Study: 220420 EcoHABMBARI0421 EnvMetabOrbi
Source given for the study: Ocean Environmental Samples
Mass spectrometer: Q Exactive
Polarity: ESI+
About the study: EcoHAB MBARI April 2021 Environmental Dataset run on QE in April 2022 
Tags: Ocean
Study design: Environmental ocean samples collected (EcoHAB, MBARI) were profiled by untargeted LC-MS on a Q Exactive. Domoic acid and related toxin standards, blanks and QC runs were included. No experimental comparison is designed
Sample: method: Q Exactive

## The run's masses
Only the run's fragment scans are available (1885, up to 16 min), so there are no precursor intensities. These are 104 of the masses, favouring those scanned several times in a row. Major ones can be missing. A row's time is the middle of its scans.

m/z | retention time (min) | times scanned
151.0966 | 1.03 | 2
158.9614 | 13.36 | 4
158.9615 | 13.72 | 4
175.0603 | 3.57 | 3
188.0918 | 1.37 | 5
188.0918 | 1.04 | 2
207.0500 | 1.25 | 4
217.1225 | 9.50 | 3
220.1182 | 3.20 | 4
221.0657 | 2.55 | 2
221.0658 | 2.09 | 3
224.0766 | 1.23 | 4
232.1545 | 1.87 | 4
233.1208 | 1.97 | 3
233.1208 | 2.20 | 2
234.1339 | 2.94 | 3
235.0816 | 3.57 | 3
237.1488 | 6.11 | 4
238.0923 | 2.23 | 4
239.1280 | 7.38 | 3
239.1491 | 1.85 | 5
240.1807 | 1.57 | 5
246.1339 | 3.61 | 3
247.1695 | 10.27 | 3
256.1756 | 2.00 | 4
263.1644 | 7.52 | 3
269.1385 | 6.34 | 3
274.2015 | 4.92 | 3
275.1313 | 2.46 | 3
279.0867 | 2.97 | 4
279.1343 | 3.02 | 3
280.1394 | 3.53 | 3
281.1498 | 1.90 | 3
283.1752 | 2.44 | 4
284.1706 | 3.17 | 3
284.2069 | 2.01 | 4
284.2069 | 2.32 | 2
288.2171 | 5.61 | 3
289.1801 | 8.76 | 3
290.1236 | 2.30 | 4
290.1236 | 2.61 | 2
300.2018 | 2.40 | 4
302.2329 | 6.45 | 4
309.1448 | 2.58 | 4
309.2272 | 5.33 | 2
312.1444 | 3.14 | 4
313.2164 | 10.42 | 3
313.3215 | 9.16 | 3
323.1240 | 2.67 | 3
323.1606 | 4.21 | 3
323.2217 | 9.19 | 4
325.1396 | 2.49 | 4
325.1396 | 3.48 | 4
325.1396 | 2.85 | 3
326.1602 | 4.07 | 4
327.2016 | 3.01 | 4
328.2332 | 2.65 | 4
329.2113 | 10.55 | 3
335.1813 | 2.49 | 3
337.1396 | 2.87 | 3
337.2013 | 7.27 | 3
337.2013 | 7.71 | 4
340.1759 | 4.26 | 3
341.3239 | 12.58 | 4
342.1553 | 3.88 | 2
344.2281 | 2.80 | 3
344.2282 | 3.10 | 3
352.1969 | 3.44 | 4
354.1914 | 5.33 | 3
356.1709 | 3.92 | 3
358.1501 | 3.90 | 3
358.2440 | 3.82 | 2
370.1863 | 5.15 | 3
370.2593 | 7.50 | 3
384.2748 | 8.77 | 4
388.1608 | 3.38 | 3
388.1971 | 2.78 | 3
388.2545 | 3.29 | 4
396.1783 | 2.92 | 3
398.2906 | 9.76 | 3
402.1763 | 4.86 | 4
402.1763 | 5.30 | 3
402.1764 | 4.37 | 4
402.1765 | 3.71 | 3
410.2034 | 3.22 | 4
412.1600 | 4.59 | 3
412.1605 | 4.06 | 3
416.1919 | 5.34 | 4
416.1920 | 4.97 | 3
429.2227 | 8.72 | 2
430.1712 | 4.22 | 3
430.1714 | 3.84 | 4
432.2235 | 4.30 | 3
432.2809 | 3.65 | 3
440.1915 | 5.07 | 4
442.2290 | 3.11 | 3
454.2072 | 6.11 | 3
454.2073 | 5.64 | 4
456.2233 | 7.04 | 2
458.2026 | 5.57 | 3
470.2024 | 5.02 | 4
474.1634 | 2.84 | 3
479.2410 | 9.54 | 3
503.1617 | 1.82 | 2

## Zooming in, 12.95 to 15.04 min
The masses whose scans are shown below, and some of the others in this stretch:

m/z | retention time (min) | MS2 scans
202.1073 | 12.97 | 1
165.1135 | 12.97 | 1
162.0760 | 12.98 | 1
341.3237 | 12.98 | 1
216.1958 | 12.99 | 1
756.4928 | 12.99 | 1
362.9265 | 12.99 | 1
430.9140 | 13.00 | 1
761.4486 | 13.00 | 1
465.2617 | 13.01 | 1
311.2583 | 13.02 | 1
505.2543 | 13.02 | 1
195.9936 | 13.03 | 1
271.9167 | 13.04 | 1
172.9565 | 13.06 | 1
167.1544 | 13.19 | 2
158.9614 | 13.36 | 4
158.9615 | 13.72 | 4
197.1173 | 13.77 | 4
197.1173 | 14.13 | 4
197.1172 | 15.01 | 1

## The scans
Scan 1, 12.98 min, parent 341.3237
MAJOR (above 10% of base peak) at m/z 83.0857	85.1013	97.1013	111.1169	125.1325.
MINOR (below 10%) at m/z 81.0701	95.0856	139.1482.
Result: Ion C22H45S+, likely [M+H]+ of C22H44S; structure open.
Peak assignments: m/z 81.0701 C6H9+; m/z 83.0857 C6H11+; m/z 85.1013 C6H13+; m/z 95.0856 C7H11+; m/z 97.1013 C7H13+; m/z 111.1169 C8H15+; m/z 125.1325 C9H17+; m/z 139.1482 C10H19+

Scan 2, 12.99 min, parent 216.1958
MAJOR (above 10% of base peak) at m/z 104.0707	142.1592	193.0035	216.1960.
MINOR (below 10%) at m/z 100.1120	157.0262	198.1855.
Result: Ion C12H26NO2+, likely [M+H]+ of C12H25NO2; structure open. Likely class: Carboxylic acids and derivatives.
Peak assignments: m/z 100.1120 C6H14N+ (loss of C6H12O2); m/z 104.0707 C4H10NO2+ (loss of C8H16); m/z 142.1592 C9H20N+ (loss of C3H6O2); m/z 198.1855 C12H24NO+ (loss of H2O); m/z 216.1960 C12H26NO2+ precursor

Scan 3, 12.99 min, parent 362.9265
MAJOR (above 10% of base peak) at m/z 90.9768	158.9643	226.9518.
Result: Reads as salt cluster ion.

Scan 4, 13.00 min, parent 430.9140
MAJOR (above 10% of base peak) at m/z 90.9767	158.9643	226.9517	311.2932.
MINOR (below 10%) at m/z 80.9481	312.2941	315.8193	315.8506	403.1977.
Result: Reads as salt cluster ion.

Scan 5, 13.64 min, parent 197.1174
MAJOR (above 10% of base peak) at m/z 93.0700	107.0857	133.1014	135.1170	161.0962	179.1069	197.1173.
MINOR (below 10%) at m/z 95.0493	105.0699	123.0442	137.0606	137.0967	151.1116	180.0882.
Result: [M+H]+, C11H16O3, CC1(C)CC(O)CC2(C)OC(=O)C=C12, Loliolide [level 2]. (Organoheterocyclic compounds / Benzofurans).
Peak assignments: m/z 93.0700 C7H9+ (loss of C4H8O3); m/z 95.0493 C6H7O+ (loss of C5H10O2); m/z 105.0699 C8H9+ (loss of C3H8O3); m/z 107.0857 C8H11+ (loss of C3H6O3); m/z 123.0442 C7H7O2+ (loss of C4H10O); m/z 133.1014 C10H13+ (loss of CH2O2 + H2O); m/z 135.1170 C10H15+ (loss of CH2O3); m/z 137.0606 C8H9O2+ (loss of C3H8O); m/z 137.0967 C9H13O+ (loss of C2H4O2); m/z 151.1116 C10H15O+ (loss of CH2O2); m/z 161.0962 C11H13O+ (loss of 2 H2O); m/z 179.1069 C11H15O2+ (loss of H2O); m/z 197.1173 C11H17O3+ precursor

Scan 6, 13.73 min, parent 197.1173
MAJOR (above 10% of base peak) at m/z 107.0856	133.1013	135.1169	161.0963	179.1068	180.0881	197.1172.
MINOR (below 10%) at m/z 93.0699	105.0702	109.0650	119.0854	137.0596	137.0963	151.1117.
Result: Loliolide, C11H16O3, [M+H]+, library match (level 2). SMILES CC1(C)CC(O)CC2(C)OC(=O)C=C12.
Peak assignments: m/z 93.0699 C7H9+ (loss of C4H8O3); m/z 105.0702 C8H9+ (loss of C3H8O3); m/z 107.0856 C8H11+ (loss of C3H6O3); m/z 109.0650 C7H9O+ (loss of C4H8O2); m/z 119.0854 C9H11+ (loss of C2H6O3); m/z 133.1013 C10H13+ (loss of CH2O2 + H2O); m/z 135.1169 C10H15+ (loss of CH2O3); m/z 137.0596 C8H9O2+ (loss of C3H8O); m/z 137.0963 C9H13O+ (loss of C2H4O2); m/z 151.1117 C10H15O+ (loss of CH2O2); m/z 161.0963 C11H13O+ (loss of 2 H2O); m/z 179.1068 C11H15O2+ (loss of H2O); m/z 197.1172 C11H17O3+ precursor

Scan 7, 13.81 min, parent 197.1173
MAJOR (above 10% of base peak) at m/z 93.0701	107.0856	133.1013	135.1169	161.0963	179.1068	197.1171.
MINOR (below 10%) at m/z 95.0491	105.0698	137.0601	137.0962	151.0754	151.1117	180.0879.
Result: [M+H]+ of Loliolide (C11H16O3); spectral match. CC1(C)CC(O)CC2(C)OC(=O)C=C12. Class: Organoheterocyclic compounds > Benzofurans.
Peak assignments: m/z 93.0701 C7H9+ (loss of C4H8O3); m/z 95.0491 C6H7O+ (loss of C5H10O2); m/z 105.0698 C8H9+ (loss of C3H8O3); m/z 107.0856 C8H11+ (loss of C3H6O3); m/z 133.1013 C10H13+ (loss of CH2O2 + H2O); m/z 135.1169 C10H15+ (loss of CH2O3); m/z 137.0601 C8H9O2+ (loss of C3H8O); m/z 137.0962 C9H13O+ (loss of C2H4O2); m/z 151.0754 C9H11O2+ (loss of C2H6O); m/z 151.1117 C10H15O+ (loss of CH2O2); m/z 161.0963 C11H13O+ (loss of 2 H2O); m/z 179.1068 C11H15O2+ (loss of H2O); m/z 197.1171 C11H17O3+ precursor

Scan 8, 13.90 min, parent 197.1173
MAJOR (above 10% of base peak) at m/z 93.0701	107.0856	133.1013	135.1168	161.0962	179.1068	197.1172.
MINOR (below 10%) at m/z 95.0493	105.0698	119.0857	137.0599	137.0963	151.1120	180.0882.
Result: Level 2: Loliolide | C11H16O3 | [M+H]+ | CC1(C)CC(O)CC2(C)OC(=O)C=C12.
Peak assignments: m/z 93.0701 C7H9+ (loss of C4H8O3); m/z 95.0493 C6H7O+ (loss of C5H10O2); m/z 105.0698 C8H9+ (loss of C3H8O3); m/z 107.0856 C8H11+ (loss of C3H6O3); m/z 119.0857 C9H11+ (loss of C2H6O3); m/z 133.1013 C10H13+ (loss of CH2O2 + H2O); m/z 135.1168 C10H15+ (loss of CH2O3); m/z 137.0599 C8H9O2+ (loss of C3H8O); m/z 137.0963 C9H13O+ (loss of C2H4O2); m/z 151.1120 C10H15O+ (loss of CH2O2); m/z 161.0962 C11H13O+ (loss of 2 H2O); m/z 179.1068 C11H15O2+ (loss of H2O); m/z 197.1172 C11H17O3+ precursor

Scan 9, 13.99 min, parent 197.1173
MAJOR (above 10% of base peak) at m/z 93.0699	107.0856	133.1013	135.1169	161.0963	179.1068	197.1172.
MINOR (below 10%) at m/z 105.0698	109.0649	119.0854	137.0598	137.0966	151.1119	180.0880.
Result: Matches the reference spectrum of Loliolide. Formula C11H16O3, ion [M+H]+, structure CC1(C)CC(O)CC2(C)OC(=O)C=C12. Compound class: Organoheterocyclic compounds > Benzofurans.
Peak assignments: m/z 93.0699 C7H9+ (loss of C4H8O3); m/z 105.0698 C8H9+ (loss of C3H8O3); m/z 107.0856 C8H11+ (loss of C3H6O3); m/z 109.0649 C7H9O+ (loss of C4H8O2); m/z 119.0854 C9H11+ (loss of C2H6O3); m/z 133.1013 C10H13+ (loss of CH2O2 + H2O); m/z 135.1169 C10H15+ (loss of CH2O3); m/z 137.0598 C8H9O2+ (loss of C3H8O); m/z 137.0966 C9H13O+ (loss of C2H4O2); m/z 151.1119 C10H15O+ (loss of CH2O2); m/z 161.0963 C11H13O+ (loss of 2 H2O); m/z 179.1068 C11H15O2+ (loss of H2O); m/z 197.1172 C11H17O3+ precursor

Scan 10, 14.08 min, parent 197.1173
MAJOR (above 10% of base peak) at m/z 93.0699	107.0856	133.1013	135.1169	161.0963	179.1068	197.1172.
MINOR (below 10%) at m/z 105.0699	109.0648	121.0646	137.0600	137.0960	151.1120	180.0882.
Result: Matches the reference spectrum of Loliolide. Formula C11H16O3, ion [M+H]+, structure O1C(=O)C=C2C(C)(C)CC(O)CC12C.
Peak assignments: m/z 93.0699 C7H9+ (loss of C4H8O3); m/z 105.0699 C8H9+ (loss of C3H8O3); m/z 107.0856 C8H11+ (loss of C3H6O3); m/z 109.0648 C7H9O+ (loss of C4H8O2); m/z 121.0646 C8H9O+ (loss of C3H8O2); m/z 133.1013 C10H13+ (loss of CH2O2 + H2O); m/z 135.1169 C10H15+ (loss of CH2O3); m/z 137.0600 C8H9O2+ (loss of C3H8O); m/z 137.0960 C9H13O+ (loss of C2H4O2); m/z 151.1120 C10H15O+ (loss of CH2O2); m/z 161.0963 C11H13O+ (loss of 2 H2O); m/z 179.1068 C11H15O2+ (loss of H2O); m/z 197.1172 C11H17O3+ precursor

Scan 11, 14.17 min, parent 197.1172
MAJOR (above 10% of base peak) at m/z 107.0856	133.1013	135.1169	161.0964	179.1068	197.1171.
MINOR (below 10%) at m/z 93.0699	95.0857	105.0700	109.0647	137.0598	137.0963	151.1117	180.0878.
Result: Loliolide, C11H16O3, [M+H]+, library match (level 2). SMILES CC1(C)CC(O)CC2(C)OC(=O)C=C12. Compound class: Benzofurans.
Peak assignments: m/z 93.0699 C7H9+ (loss of C4H8O3); m/z 95.0857 C7H11+ (loss of C4H6O3); m/z 105.0700 C8H9+ (loss of C3H8O3); m/z 107.0856 C8H11+ (loss of C3H6O3); m/z 109.0647 C7H9O+ (loss of C4H8O2); m/z 133.1013 C10H13+ (loss of CH2O2 + H2O); m/z 135.1169 C10H15+ (loss of CH2O3); m/z 137.0598 C8H9O2+ (loss of C3H8O); m/z 137.0963 C9H13O+ (loss of C2H4O2); m/z 151.1117 C10H15O+ (loss of CH2O2); m/z 161.0964 C11H13O+ (loss of 2 H2O); m/z 179.1068 C11H15O2+ (loss of H2O); m/z 197.1171 C11H17O3+ precursor

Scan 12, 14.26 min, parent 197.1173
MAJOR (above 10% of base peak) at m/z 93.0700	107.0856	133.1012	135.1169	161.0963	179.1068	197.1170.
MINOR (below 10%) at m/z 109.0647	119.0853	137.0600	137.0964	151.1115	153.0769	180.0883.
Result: Level 2: Loliolide | C11H16O3 | [M+H]+ | CC1(C)CC(O)CC2(C)OC(=O)C=C12. Class: Benzofurans.
Peak assignments: m/z 93.0700 C7H9+ (loss of C4H8O3); m/z 107.0856 C8H11+ (loss of C3H6O3); m/z 109.0647 C7H9O+ (loss of C4H8O2); m/z 119.0853 C9H11+ (loss of C2H6O3); m/z 133.1012 C10H13+ (loss of CH2O2 + H2O); m/z 135.1169 C10H15+ (loss of CH2O3); m/z 137.0600 C8H9O2+ (loss of C3H8O); m/z 137.0964 C9H13O+ (loss of C2H4O2); m/z 151.1115 C10H15O+ (loss of CH2O2); m/z 161.0963 C11H13O+ (loss of 2 H2O); m/z 179.1068 C11H15O2+ (loss of H2O); m/z 197.1170 C11H17O3+ precursor

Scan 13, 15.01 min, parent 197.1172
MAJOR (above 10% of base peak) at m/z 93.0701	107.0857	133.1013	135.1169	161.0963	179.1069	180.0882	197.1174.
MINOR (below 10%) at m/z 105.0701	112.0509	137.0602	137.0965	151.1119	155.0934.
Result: Loliolide, C11H16O3, [M+H]+, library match (level 2). SMILES CC1(C)CC(O)CC2(C)OC(=O)C=C12.
Peak assignments: m/z 93.0701 C7H9+ (loss of C4H8O3); m/z 105.0701 C8H9+ (loss of C3H8O3); m/z 107.0857 C8H11+ (loss of C3H6O3); m/z 133.1013 C10H13+ (loss of CH2O2 + H2O); m/z 135.1169 C10H15+ (loss of CH2O3); m/z 137.0602 C8H9O2+ (loss of C3H8O); m/z 137.0965 C9H13O+ (loss of C2H4O2); m/z 151.1119 C10H15O+ (loss of CH2O2); m/z 161.0963 C11H13O+ (loss of 2 H2O); m/z 179.1069 C11H15O2+ (loss of H2O); m/z 197.1174 C11H17O3+ precursor

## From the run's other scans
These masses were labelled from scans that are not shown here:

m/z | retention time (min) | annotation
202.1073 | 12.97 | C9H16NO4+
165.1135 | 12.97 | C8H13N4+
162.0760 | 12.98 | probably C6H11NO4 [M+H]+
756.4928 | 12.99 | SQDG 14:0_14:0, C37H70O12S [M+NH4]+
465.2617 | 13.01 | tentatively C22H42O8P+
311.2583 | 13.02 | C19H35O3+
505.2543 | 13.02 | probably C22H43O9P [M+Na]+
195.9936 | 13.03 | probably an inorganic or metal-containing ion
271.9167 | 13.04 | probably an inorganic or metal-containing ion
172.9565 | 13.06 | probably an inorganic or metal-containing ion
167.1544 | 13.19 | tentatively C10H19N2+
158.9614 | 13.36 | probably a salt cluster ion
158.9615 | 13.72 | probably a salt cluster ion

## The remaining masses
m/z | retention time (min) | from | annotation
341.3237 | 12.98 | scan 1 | probably C22H44S [M+H]+
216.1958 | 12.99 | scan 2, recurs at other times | probably C12H25NO2 [M+H]+ (perhaps background, or a peak's tail)
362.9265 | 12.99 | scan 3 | probably a salt cluster ion
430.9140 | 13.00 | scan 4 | probably a salt cluster ion
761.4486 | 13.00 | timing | probably [M+Na]+ of the molecule that gives 756.4928 (SQDG 14:0_14:0)
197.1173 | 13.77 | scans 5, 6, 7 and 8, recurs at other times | putatively Loliolide, C11H16O3 [M+H]+ (perhaps background, or a peak's tail)
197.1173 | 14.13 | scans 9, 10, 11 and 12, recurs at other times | putatively Loliolide, C11H16O3 [M+H]+ (perhaps background, or a peak's tail)
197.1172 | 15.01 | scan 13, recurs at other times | putatively Loliolide, C11H16O3 [M+H]+ (perhaps background, or a peak's tail)

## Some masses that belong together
- At 12.99 min, 2 masses probably come from one molecule, SQDG 14:0_14:0 (C37H70O12S): 756.4928 [M+NH4]+ and 761.4486 [M+Na]+.